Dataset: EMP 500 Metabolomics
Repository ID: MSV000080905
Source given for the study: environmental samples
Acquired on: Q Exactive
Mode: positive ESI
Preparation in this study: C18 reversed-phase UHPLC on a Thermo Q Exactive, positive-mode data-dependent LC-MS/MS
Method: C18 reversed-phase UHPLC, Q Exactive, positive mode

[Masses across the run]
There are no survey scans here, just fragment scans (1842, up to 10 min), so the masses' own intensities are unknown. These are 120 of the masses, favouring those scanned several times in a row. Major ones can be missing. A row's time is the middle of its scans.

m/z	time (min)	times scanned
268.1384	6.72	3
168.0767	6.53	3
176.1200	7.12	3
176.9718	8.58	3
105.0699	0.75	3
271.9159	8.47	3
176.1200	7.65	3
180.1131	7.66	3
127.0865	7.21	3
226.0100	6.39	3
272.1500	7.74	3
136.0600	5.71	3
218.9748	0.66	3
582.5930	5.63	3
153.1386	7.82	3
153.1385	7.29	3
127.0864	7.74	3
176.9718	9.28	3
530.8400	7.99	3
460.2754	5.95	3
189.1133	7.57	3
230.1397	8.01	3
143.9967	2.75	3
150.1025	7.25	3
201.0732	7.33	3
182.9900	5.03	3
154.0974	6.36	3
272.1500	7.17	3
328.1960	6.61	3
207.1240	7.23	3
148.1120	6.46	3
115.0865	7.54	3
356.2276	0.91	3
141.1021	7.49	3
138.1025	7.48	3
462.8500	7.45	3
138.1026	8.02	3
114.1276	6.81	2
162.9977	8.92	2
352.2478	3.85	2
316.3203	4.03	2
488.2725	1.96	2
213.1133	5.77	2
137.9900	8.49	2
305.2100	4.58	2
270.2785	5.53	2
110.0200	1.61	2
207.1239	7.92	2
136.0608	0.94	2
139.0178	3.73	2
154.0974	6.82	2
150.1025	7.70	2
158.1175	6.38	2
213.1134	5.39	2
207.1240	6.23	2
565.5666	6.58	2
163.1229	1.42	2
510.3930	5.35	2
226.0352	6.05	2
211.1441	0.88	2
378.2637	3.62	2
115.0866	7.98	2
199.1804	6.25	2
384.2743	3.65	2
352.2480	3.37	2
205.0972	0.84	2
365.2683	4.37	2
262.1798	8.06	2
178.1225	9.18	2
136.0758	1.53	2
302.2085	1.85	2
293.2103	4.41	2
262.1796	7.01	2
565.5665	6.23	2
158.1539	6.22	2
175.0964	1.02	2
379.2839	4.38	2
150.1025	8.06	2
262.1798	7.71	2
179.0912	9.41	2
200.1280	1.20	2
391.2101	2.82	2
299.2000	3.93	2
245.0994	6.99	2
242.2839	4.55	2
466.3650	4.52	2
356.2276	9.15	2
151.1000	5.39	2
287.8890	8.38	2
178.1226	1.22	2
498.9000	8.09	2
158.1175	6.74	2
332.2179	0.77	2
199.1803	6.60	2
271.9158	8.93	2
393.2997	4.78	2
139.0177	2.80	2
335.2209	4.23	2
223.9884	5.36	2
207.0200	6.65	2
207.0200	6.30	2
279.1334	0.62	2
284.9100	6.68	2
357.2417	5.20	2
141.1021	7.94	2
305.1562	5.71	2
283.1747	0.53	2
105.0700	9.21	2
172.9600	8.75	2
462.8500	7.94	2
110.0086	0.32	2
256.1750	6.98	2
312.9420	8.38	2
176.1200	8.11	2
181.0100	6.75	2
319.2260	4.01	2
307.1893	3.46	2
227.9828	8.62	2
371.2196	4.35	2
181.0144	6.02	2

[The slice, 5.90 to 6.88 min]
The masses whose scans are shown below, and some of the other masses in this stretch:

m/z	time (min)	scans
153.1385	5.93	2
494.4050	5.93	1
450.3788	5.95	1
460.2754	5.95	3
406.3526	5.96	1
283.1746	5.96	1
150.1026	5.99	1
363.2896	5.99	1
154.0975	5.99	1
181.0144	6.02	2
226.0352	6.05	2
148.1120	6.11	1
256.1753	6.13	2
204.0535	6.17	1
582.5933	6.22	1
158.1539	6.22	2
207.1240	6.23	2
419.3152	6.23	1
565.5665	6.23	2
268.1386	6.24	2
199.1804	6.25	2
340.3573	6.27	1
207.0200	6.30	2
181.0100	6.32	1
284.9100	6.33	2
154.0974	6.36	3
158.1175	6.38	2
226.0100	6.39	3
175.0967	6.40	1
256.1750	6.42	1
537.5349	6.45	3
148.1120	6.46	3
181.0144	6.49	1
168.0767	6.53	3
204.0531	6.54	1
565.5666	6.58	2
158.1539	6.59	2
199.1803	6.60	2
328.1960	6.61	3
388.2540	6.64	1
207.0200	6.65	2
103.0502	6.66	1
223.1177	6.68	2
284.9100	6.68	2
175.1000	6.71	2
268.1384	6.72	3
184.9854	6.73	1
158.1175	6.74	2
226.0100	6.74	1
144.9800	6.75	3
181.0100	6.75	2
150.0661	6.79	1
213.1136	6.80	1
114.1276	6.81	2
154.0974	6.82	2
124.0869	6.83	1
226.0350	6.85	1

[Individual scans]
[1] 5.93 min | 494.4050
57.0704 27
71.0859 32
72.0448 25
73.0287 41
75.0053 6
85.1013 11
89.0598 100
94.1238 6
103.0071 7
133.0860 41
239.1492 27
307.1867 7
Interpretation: Composition C26H56NO7+; not identified further. Confidence 0.96. Class: Carboxylic acids and derivatives.
Peak formulas, by exact mass:
  57.0704 C4H9+
  71.0859 C5H11+
  73.0287 C3H5O2+
  85.1013 C6H13+
  239.1492 C10H23O6+

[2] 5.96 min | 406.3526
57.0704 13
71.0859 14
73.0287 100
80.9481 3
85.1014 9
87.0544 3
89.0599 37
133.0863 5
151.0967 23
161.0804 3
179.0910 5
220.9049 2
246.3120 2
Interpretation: C22H48NO5+; most likely C22H44O5 as [M+NH4]+. No structure assigned. Confidence 0.92.
Structure candidates for C22H44O5 [M+NH4]+, most likely first:
  CCCCCCCCCCCCCCCOCCOCCOCCOC=O (in silico): 16%
  none of these: 84%
Peak formulas, by exact mass:
  57.0704 C4H9+
  71.0859 C5H11+
  73.0287 C3H5O2+
  85.1014 C6H13+
  151.0967 C6H15O4+
  179.0910 C7H15O5+

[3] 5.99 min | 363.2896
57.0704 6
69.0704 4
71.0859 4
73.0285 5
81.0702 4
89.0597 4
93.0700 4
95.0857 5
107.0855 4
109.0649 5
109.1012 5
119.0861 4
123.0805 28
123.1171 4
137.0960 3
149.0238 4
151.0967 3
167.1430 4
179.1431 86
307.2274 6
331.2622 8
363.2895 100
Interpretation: Composition C23H39O3+; not identified further. Confidence 0.96. Class: Fatty Acyls.
Peak formulas, by exact mass:
  57.0704 C4H9+
  69.0704 C5H9+
  71.0859 C5H11+
  73.0285 C3H5O2+
  81.0702 C6H9+
  93.0700 C7H9+
  95.0857 C7H11+
  107.0855 C8H11+
  109.0649 C7H9O+
  109.1012 C8H13+
  119.0861 C9H11+
  123.0805 C8H11O+
  123.1171 C9H15+
  167.1430 C11H19O+
  179.1431 C12H19O+
  307.2274 C19H31O3+ loss of C4H8
  331.2622 C22H35O2+ loss of CH4O
  363.2895 C23H39O3+ precursor

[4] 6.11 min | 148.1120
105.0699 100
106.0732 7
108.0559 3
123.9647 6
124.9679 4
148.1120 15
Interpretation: Composition C10H14N+; not identified further. Confidence 0.99.
Peak formulas, by exact mass:
  105.0699 C8H9+ loss of C2H5N
  148.1120 C10H14N+ precursor

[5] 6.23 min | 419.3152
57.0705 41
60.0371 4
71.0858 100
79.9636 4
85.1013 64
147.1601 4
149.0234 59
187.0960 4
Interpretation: Level 4: C26H42O4 | [M+H]+.
Peak formulas, by exact mass:
  57.0705 C4H9+
  71.0858 C5H11+
  85.1013 C6H13+
  149.0234 C8H5O3+
  187.0960 C9H15O4+

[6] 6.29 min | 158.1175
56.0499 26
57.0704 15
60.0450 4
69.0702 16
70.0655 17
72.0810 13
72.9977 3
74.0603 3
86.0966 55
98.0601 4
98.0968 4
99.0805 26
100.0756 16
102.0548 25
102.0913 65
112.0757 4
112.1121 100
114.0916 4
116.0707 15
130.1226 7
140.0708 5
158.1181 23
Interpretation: C8H16NO2+; most likely C8H15NO2 as [M+H]+. No structure assigned. Confidence 0.84.
Structure candidates for C8H15NO2 [M+H]+, most likely first:
  2-(ethenylamino)-4-methylpentanoic acid, C=CNC(CC(C)C)C(=O)O: 12%
  2-methyl-4-(2-methylpropyl)-1,3-oxazolidin-5-one, CC(C)CC1NC(C)OC1=O: 4%
  none of these: 84%
Peak formulas, by exact mass:
  56.0499 C3H6N+
  57.0704 C4H9+
  60.0450 C2H6NO+ loss of C6H10O
  69.0702 C5H9+ loss of C3H7NO2
  70.0655 C4H8N+ loss of C4H8O2
  72.0810 C4H10N+ loss of C4H6O2
  86.0966 C5H12N+ loss of C3H4O2
  98.0601 C5H8NO+ loss of C3H8O
  98.0968 C6H12N+ loss of C2H4O2
  99.0805 C6H11O+ loss of C2H5NO
  100.0756 C5H10NO+ loss of C3H6O
  102.0548 C4H8NO2+ loss of C4H8
  102.0913 C5H12NO+ loss of C3H4O
  112.0757 C6H10NO+ loss of C2H6O
  112.1121 C7H14N+ loss of CH2O2
  114.0916 C6H12NO+ loss of C2H4O
  116.0707 C5H10NO2+ loss of C3H6
  130.1226 C7H16NO+ loss of CO
  158.1181 C8H16NO2+ precursor

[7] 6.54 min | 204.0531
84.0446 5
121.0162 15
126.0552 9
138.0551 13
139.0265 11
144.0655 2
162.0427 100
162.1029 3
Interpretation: Probably not a sample metabolite as such: calcium adduct ion, CaC4H12N4O3+. Confidence 0.60.

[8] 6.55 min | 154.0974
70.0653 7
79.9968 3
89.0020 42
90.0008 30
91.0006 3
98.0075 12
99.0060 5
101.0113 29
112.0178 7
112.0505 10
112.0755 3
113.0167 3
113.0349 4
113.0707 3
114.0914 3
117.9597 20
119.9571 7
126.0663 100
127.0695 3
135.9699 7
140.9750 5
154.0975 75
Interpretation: C7H12N3O+; most likely C7H11N3O as [M+H]+. No structure assigned.

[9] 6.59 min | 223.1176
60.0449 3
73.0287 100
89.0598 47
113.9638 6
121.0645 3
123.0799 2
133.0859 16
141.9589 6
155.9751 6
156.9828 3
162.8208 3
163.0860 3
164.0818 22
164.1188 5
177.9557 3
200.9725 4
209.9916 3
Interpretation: Tentatively 2-[2-[2-(2-hydroxyethoxy)ethoxy]ethoxy]ethyl formate, O=COCCOCCOCCOCCO (C9H18O6, [M+H]+). A better scan would help confirm this. Confidence 0.58.
Structure candidates for C9H18O6 [M+H]+, most likely first:
  2-[2-[2-(2-hydroxyethoxy)ethoxy]ethoxy]ethyl formate, O=COCCOCCOCCOCCO: 58%
  none of these: 42%
Peak formulas, by exact mass:
  73.0287 C3H5O2+
  89.0598 C4H9O2+
  133.0859 C6H13O3+ loss of C3H6O3

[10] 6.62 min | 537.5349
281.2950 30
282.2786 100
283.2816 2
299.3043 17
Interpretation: [M+H]+ of C34H68N2O2; probably N-[2-(hexadecanoylamino)ethyl]hexadecanamide, CCCCCCCCCCCCCCCC(=O)NCCNC(=O)CCCCCCCCCCCCCCC or a near isomer. Confidence 0.72. Class: Fatty Acyls.
Peak formulas, by exact mass:
  281.2950 C18H37N2+
  282.2786 C18H36NO+
  299.3043 C18H39N2O+

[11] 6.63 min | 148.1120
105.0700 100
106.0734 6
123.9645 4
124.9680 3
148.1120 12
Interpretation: Composition C10H14N+; not identified further. Confidence 0.99.
Peak formulas, by exact mass:
  105.0700 C8H9+ loss of C2H5N
  148.1120 C10H14N+ precursor

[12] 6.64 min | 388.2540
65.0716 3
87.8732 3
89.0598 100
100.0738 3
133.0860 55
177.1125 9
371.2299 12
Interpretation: Likely Octaethylene glycol, OCCOCCOCCOCCOCCOCCOCCOCCO (C16H34O9, [M+NH4]+). Confidence 0.90. Class: Organooxygen compounds.
Structure candidates for C16H34O9 [M+NH4]+, most likely first:
  Octaethylene glycol, OCCOCCOCCOCCOCCOCCOCCOCCO: 90%
  none of these: 10%
Peak formulas, by exact mass:
  89.0598 C4H9O2+ (*CCOCCO)
  133.0860 C6H13O3+ (*CCOCCOCCO)
  177.1125 C8H17O4+ (*CCOCCOCCOCCO)

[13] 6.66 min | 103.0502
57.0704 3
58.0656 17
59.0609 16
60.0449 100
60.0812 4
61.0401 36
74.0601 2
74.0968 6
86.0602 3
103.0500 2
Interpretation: Likely Acetylurea, CC(=O)NC(N)=O (C3H6N2O2, [M+H]+). Confidence 0.80.
Structure candidates for C3H6N2O2 [M+H]+, most likely first:
  Acetylurea, CC(=O)NC(N)=O: 80%
  none of these: 20%
Peak formulas, by exact mass:
  59.0609 C2H7N2+ loss of CO2
  60.0449 C2H6NO+ loss of HNCO
  103.0500 C3H7N2O2+ precursor

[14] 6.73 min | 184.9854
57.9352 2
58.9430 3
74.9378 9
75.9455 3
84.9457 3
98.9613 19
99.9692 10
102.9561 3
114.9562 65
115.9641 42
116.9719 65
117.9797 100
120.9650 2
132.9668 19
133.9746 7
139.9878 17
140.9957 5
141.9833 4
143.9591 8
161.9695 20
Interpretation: Likely inorganic or metal-containing ion. Confidence 0.80.

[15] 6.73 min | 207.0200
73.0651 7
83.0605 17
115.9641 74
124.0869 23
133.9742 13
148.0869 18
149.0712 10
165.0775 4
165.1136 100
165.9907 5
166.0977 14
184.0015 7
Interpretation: No confident match or formula.

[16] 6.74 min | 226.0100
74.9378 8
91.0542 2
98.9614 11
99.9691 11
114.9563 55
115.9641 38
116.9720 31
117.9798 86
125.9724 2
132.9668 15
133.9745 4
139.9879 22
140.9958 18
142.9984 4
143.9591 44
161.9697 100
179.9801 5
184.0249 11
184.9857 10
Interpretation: Likely inorganic or metal-containing ion. Confidence 0.80.

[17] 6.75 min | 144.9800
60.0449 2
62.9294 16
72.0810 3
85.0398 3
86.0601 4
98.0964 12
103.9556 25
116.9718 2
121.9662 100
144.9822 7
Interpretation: Likely inorganic or metal-containing ion. A better scan would help confirm this. Confidence 0.78.

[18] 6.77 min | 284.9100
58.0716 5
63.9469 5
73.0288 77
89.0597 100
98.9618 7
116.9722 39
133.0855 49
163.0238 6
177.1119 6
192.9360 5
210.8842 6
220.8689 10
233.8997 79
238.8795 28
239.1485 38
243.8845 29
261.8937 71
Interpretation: Likely inorganic or metal-containing ion. Confidence 0.80.

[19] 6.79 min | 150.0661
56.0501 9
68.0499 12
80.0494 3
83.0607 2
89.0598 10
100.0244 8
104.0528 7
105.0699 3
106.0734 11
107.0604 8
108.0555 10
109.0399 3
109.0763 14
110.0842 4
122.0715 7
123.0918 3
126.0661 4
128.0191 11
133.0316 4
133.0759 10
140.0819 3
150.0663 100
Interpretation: Composition C7H8N3O+; not identified further. A better scan would help confirm this.

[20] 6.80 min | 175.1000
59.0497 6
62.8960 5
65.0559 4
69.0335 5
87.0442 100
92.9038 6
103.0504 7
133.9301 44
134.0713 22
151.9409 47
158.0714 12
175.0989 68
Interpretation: Not annotated.

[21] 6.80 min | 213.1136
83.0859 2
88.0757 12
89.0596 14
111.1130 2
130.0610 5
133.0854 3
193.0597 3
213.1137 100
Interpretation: Ion formula probably C12H13N4+. Another ion of the same compound would help confirm this.

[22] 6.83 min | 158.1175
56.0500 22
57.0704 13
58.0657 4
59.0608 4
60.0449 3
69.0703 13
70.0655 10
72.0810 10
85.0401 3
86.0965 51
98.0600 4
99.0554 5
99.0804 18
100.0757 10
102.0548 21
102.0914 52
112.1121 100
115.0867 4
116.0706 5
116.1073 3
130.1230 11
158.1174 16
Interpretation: C8H16NO2+; most likely C8H15NO2 as [M+H]+. No structure assigned. Confidence 0.84.
Structure candidates for C8H15NO2 [M+H]+, most likely first:
  2-(ethenylamino)-4-methylpentanoic acid, C=CNC(CC(C)C)C(=O)O: 12%
  2-methyl-4-(2-methylpropyl)-1,3-oxazolidin-5-one, CC(C)CC1NC(C)OC1=O: 4%
  none of these: 84%
Peak formulas, by exact mass:
  56.0500 C3H6N+
  57.0704 C4H9+
  58.0657 C3H8N+
  69.0703 C5H9+ loss of C3H7NO2
  70.0655 C4H8N+ loss of C4H8O2
  72.0810 C4H10N+ loss of C4H6O2
  86.0965 C5H12N+ loss of C3H4O2
  99.0804 C6H11O+ loss of C2H5NO
  100.0757 C5H10NO+ loss of C3H6O
  102.0548 C4H8NO2+ loss of C4H8
  102.0914 C5H12NO+ loss of C3H4O
  112.1121 C7H14N+ loss of CH2O2
  116.0706 C5H10NO2+ loss of C3H6
  130.1230 C7H16NO+ loss of CO
  158.1174 C8H16NO2+ precursor

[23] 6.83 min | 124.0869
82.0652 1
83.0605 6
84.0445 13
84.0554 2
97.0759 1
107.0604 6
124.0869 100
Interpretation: Composition C6H10N3+; not identified further. Confidence 1.00. Class: Diazines.
Peak formulas, by exact mass:
  82.0652 C5H8N+ loss of CH2N2
  83.0605 C4H7N2+ loss of C2H3N
  84.0554 C3H6N3+ loss of C3H4
  97.0759 C5H9N2+ loss of HCN
  107.0604 C6H7N2+ loss of NH3
  124.0869 C6H10N3+ precursor

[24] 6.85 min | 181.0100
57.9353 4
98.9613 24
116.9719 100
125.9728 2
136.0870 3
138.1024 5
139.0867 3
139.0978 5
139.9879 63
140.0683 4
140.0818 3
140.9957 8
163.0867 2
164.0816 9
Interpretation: Likely inorganic or metal-containing ion. A better scan would help confirm this. Confidence 0.77.

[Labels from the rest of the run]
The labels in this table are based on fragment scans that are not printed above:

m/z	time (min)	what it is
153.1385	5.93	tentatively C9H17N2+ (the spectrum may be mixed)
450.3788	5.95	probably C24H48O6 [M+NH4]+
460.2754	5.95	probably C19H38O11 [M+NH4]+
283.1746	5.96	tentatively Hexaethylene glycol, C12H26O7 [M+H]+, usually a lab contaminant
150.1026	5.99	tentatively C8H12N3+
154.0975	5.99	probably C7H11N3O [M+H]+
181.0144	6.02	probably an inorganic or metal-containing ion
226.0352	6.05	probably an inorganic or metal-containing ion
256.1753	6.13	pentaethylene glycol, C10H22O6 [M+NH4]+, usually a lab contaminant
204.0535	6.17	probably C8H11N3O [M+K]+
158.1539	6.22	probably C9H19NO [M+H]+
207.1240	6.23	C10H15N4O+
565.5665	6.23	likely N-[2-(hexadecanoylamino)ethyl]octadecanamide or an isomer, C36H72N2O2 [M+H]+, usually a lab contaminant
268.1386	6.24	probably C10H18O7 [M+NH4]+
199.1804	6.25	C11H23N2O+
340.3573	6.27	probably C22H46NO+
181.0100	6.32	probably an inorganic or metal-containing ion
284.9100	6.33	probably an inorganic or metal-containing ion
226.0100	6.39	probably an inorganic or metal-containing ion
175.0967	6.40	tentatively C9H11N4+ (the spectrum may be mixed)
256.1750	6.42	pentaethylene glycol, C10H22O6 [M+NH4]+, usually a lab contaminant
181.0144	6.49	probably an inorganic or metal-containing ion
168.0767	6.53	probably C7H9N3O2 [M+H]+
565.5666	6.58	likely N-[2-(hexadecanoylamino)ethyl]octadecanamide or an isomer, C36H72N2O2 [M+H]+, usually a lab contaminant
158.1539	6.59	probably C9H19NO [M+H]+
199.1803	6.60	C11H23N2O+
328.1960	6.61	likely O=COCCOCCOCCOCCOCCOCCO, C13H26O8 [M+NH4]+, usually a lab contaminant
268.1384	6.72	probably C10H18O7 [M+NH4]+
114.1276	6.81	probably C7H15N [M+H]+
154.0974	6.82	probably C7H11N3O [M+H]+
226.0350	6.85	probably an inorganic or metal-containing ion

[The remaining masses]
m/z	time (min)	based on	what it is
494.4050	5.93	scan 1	C26H56NO7+
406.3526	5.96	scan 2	probably C22H44O5 [M+NH4]+
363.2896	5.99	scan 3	C23H39O3+
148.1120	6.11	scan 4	C10H14N+
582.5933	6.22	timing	probably [M+NH4]+ of the molecule that gives 565.5665 (likely N-[2-(hexadecanoylamino)ethyl]octadecanamide or an isomer), usually a lab contaminant
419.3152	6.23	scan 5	probably C26H42O4 [M+H]+
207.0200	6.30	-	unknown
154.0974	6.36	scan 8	probably C7H11N3O [M+H]+
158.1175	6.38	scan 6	probably C8H15NO2 [M+H]+
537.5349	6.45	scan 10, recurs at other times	likely N-[2-(hexadecanoylamino)ethyl]hexadecanamide or an isomer, C34H68N2O2 [M+H]+, usually a lab contaminant (perhaps background, or a peak's tail)
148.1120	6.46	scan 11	C10H14N+
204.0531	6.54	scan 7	probably a calcium adduct ion
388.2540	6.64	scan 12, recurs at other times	likely Octaethylene glycol, C16H34O9 [M+NH4]+, usually a lab contaminant (perhaps background, or a peak's tail)
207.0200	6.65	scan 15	unknown
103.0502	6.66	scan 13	likely Acetylurea, C3H6N2O2 [M+H]+
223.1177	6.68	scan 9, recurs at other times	tentatively 2-[2-[2-(2-hydroxyethoxy)ethoxy]ethoxy]ethyl formate, C9H18O6 [M+H]+, usually a lab contaminant (perhaps background, or a peak's tail)
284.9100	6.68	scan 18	probably an inorganic or metal-containing ion
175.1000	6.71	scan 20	unknown
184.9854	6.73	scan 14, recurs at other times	probably an inorganic or metal-containing ion (perhaps background, or a peak's tail)
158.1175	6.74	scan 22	probably C8H15NO2 [M+H]+
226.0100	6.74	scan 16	probably an inorganic or metal-containing ion
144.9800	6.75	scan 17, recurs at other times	probably an inorganic or metal-containing ion (perhaps background, or a peak's tail)
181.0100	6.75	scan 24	probably an inorganic or metal-containing ion
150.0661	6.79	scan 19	probably C7H8N3O+
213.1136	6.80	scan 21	tentatively C12H13N4+
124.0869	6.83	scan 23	C6H10N3+

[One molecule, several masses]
- At 6.23 min, 2 masses probably come from one molecule, likely N-[2-(hexadecanoylamino)ethyl]octadecanamide or an isomer (C36H72N2O2), usually a lab contaminant: 565.5665 [M+H]+ and 582.5933 [M+NH4]+.